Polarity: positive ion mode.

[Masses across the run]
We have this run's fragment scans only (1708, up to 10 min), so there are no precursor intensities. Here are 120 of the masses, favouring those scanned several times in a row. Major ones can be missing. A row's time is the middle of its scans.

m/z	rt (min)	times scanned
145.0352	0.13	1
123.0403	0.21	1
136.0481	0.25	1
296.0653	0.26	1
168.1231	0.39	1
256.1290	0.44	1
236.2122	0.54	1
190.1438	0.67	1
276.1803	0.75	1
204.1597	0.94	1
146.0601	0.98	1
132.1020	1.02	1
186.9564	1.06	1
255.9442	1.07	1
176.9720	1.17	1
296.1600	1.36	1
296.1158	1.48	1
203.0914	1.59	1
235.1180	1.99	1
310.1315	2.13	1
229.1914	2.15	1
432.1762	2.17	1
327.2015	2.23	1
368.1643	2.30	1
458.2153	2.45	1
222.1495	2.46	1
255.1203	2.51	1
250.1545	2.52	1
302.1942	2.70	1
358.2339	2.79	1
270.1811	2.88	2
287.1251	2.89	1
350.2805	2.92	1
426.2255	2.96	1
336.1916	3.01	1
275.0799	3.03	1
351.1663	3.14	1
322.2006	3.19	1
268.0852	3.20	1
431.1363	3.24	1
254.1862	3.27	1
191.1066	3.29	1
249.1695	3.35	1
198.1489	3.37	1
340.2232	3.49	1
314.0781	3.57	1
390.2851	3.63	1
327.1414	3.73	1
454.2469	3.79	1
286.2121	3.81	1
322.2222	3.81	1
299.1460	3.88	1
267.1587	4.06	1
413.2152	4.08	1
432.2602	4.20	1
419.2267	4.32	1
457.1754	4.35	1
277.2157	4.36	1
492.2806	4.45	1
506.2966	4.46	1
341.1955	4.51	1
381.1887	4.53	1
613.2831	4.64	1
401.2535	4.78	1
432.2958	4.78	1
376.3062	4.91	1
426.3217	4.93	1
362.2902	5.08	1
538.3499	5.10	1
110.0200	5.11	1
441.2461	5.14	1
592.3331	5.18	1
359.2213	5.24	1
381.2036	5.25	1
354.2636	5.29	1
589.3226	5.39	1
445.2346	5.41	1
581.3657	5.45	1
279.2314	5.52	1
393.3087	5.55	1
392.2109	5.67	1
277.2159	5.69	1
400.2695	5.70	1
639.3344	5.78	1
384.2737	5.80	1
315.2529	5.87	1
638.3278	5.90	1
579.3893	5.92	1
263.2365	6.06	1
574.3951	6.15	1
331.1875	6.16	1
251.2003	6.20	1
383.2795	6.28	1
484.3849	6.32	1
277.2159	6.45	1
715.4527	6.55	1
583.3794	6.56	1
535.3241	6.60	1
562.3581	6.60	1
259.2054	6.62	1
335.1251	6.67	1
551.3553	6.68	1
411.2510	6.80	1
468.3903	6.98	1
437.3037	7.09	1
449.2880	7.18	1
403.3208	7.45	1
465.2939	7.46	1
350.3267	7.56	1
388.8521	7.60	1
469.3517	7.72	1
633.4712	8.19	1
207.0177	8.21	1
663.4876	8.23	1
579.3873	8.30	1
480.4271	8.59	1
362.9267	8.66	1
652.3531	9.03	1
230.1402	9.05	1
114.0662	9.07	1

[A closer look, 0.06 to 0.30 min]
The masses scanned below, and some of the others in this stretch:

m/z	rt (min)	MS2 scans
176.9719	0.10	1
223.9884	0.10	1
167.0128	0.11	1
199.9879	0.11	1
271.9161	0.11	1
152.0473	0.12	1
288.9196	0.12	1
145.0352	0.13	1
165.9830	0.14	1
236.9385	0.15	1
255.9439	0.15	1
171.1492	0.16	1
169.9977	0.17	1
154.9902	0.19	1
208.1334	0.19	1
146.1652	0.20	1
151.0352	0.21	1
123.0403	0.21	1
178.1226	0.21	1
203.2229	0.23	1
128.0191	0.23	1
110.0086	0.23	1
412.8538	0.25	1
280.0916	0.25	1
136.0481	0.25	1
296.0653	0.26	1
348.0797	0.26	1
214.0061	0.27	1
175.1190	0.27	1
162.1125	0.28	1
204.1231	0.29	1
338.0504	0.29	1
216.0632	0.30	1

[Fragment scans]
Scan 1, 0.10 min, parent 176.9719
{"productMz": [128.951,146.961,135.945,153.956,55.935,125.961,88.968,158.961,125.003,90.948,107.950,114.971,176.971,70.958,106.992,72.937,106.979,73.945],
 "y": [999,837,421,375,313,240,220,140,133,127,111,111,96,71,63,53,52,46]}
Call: Reads as inorganic or metal-containing ion.

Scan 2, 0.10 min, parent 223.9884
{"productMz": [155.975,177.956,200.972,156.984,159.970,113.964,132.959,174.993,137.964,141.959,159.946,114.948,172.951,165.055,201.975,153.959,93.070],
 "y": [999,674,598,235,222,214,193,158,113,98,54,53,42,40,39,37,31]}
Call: Reads as inorganic or metal-containing ion.

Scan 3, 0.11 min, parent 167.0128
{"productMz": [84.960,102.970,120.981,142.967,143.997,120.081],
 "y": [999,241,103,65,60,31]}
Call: Probably not a sample metabolite as such: calcium adduct ion, CaC5H7N2O2+.

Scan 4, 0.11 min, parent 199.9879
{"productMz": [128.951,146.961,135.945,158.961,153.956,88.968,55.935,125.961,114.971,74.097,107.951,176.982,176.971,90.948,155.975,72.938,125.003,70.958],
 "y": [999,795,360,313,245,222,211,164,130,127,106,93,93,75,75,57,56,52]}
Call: Reads as inorganic or metal-containing ion.

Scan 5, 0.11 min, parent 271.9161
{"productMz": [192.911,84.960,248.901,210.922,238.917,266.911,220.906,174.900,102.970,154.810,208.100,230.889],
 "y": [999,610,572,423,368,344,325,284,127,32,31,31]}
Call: Reads as inorganic or metal-containing ion.

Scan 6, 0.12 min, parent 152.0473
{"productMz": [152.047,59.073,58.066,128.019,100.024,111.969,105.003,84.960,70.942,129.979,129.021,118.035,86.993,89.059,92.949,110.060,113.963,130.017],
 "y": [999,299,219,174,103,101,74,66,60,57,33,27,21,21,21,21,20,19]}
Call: Fragments with one fitting formula: 89.059 C4H9O2+, 58.066 C3H8N+.

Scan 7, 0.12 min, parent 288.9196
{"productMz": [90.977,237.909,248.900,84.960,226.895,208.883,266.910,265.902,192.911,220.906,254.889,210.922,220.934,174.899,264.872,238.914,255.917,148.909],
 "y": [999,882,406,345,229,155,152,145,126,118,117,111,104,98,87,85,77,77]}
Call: Reads as inorganic or metal-containing ion.

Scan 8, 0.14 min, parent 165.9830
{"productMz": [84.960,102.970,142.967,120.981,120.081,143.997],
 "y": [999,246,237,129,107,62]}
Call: Reads as inorganic or metal-containing ion.

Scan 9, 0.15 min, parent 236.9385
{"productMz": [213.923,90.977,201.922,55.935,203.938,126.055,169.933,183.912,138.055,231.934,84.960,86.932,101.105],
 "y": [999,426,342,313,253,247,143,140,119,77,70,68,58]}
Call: Reads as inorganic or metal-containing ion.

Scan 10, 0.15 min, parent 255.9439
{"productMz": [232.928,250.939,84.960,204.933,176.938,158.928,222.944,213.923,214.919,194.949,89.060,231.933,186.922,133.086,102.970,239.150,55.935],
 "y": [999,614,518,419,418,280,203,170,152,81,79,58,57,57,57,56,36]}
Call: Reads as inorganic or metal-containing ion.

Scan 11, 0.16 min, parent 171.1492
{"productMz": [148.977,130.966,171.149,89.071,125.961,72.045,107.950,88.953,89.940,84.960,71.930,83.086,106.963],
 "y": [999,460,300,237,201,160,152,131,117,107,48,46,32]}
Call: Tentative composition C9H19N2O+. Some main peaks are unassigned, so the spectrum may be mixed.

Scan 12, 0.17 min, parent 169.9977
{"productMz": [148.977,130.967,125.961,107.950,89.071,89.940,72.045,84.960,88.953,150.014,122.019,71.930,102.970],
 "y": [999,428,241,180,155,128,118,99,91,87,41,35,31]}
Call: Reads as inorganic or metal-containing ion.

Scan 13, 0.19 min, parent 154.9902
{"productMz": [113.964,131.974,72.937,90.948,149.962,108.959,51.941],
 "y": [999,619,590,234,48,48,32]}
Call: Reads as inorganic or metal-containing ion.

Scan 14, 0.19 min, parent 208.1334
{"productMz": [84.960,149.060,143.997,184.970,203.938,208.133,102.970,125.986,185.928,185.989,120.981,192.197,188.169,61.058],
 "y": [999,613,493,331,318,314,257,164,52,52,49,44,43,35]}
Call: Tentative composition C12H18NO2+. Some main peaks are unassigned, so the spectrum may be mixed.

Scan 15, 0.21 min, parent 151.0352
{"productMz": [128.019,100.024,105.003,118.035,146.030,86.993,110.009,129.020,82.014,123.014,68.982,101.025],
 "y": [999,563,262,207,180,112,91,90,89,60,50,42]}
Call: Probably not a sample metabolite as such: magnesium adduct ion, MgC5H7N2O2+.

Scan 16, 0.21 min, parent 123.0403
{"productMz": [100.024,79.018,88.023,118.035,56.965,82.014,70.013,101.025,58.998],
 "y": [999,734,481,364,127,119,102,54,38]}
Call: Probably not a sample metabolite as such: magnesium adduct ion, MgC4H7N2O+. A better scan would help confirm this.

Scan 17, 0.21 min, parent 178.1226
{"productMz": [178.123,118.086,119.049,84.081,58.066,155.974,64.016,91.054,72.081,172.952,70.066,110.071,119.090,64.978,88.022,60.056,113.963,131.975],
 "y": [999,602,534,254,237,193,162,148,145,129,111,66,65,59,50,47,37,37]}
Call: C11H16NO+; most likely C11H15NO as [M+H]+. No structure assigned.
Peak assignments:
  58.066 C3H8N+ (loss of C8H8O)
  70.066 C4H8N+ (loss of C7H8O)
  72.081 C4H10N+ (loss of C7H6O)
  84.081 C5H10N+ (loss of C6H6O)
  91.054 C7H7+ (loss of C4H9NO)
  119.049 C8H7O+ (loss of C3H9N)
  178.123 precursor

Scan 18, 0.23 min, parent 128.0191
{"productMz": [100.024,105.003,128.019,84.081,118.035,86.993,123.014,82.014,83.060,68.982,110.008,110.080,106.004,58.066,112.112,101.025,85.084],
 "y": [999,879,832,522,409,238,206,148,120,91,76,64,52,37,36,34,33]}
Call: Probably not a sample metabolite as such: magnesium adduct ion, MgC3H6NO3+.

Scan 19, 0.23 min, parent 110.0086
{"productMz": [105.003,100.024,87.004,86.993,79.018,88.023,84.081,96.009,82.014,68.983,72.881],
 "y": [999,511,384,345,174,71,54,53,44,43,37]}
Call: Probably not a sample metabolite as such: magnesium adduct ion, MgC3H4NO2+.

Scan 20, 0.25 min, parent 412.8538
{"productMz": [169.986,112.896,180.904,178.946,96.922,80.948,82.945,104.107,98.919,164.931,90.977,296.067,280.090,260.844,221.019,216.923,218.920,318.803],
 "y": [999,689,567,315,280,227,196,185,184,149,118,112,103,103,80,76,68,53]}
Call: Reads as inorganic or metal-containing ion.

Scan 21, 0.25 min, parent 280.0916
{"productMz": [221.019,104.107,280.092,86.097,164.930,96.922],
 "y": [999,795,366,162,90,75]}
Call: Best structure, with high confidence: Glycero-3-phosphocholine, C[N+](C)(C)CCOP(=O)([O-])OCC(O)CO (C8H20NO6P, [M+Na]+). Likely class: Glycerophospholipids.
Peak assignments:
  86.097 C5H12N+ (loss of C3H8NaO6P)
  104.107 C5H14NO+ choline
  221.019 C5H11NaO6P+ (piece *CCOP(=O)([O-])OCC(O)CO)
  280.092 precursor
Structure candidates for C8H20NO6P [M+Na]+, most likely first:
  Glycero-3-phosphocholine, C[N+](C)(C)CCOP(=O)([O-])OCC(O)CO (0.98)
  something else (0.02)

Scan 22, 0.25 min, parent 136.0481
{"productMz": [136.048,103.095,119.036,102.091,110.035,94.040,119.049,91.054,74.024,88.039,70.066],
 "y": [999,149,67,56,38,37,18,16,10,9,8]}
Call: Tentative composition C4H7N3NaO+. This ion alone may not settle the call.

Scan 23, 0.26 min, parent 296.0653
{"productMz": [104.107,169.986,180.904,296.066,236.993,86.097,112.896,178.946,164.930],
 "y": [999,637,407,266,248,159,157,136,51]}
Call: Elutes with scan 21, and the two masses fit one molecule, C8H20NO6P, as [M+Na]+ there and [M+K]+ here. [M+K]+ of C8H20NO6P, probably Glycero-3-phosphocholine, C[N+](C)(C)CCOP(=O)([O-])OCC(O)CO.
Peak assignments:
  86.097 C5H12N+
  104.107 C5H14NO+ choline
  236.993 C5H11KO6P+ (piece *CCOP(=O)([O-])OCC(O)CO)
  296.066 precursor
Structure candidates for C8H20NO6P [M+K]+, most likely first:
  Glycero-3-phosphocholine, C[N+](C)(C)CCOP(=O)([O-])OCC(O)CO (0.77)
  something else (0.23)

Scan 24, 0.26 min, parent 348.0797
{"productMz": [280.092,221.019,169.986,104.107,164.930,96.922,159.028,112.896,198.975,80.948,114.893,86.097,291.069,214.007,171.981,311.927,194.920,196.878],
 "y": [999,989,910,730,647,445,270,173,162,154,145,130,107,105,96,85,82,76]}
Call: Fragments with one fitting formula: 104.107 C5H14NO+, 86.097 C5H12N+. Possible markers: 104.107 (choline).

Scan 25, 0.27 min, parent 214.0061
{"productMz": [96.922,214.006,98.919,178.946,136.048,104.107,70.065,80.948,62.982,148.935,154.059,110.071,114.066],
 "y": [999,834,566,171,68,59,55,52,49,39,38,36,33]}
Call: No confident match or formula.

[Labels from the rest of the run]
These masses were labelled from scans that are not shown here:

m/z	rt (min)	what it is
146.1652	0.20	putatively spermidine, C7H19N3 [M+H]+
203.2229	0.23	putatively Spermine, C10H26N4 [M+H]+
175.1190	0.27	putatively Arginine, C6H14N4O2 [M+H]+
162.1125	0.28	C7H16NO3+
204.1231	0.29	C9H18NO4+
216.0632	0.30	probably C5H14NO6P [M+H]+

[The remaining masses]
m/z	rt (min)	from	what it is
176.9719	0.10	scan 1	probably an inorganic or metal-containing ion
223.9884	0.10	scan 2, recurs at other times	probably an inorganic or metal-containing ion (perhaps background, or a peak's tail)
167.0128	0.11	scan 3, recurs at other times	probably a calcium adduct ion (perhaps background, or a peak's tail)
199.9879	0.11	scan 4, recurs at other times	probably an inorganic or metal-containing ion (perhaps background, or a peak's tail)
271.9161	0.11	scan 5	probably an inorganic or metal-containing ion
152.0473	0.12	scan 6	unlabelled
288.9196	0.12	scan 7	probably an inorganic or metal-containing ion
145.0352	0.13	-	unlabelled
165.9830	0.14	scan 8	probably an inorganic or metal-containing ion
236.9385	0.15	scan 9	probably an inorganic or metal-containing ion
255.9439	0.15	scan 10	probably an inorganic or metal-containing ion
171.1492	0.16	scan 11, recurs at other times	tentatively C9H19N2O+ (the spectrum may be mixed) (perhaps background, or a peak's tail)
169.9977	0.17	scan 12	probably an inorganic or metal-containing ion
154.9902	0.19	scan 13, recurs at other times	probably an inorganic or metal-containing ion (perhaps background, or a peak's tail)
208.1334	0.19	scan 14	tentatively C12H18NO2+ (the spectrum may be mixed)
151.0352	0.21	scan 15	probably a magnesium adduct ion
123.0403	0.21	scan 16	probably a magnesium adduct ion
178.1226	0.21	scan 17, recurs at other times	probably C11H15NO [M+H]+ (perhaps background, or a peak's tail)
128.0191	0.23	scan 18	probably a magnesium adduct ion
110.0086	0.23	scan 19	probably a magnesium adduct ion
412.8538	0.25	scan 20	probably an inorganic or metal-containing ion
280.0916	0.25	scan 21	Glycero-3-phosphocholine, C8H20NO6P [M+Na]+
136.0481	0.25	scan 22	tentatively C4H7N3NaO+
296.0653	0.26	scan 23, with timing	probably [M+K]+ of the molecule that gives 280.0916 (Glycero-3-phosphocholine)
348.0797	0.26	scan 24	unlabelled
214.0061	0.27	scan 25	unlabelled
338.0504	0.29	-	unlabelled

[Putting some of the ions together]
- At 0.25 min, 2 masses probably come from one molecule, Glycero-3-phosphocholine (C8H20NO6P): 280.0916 [M+Na]+ and 296.0653 [M+K]+.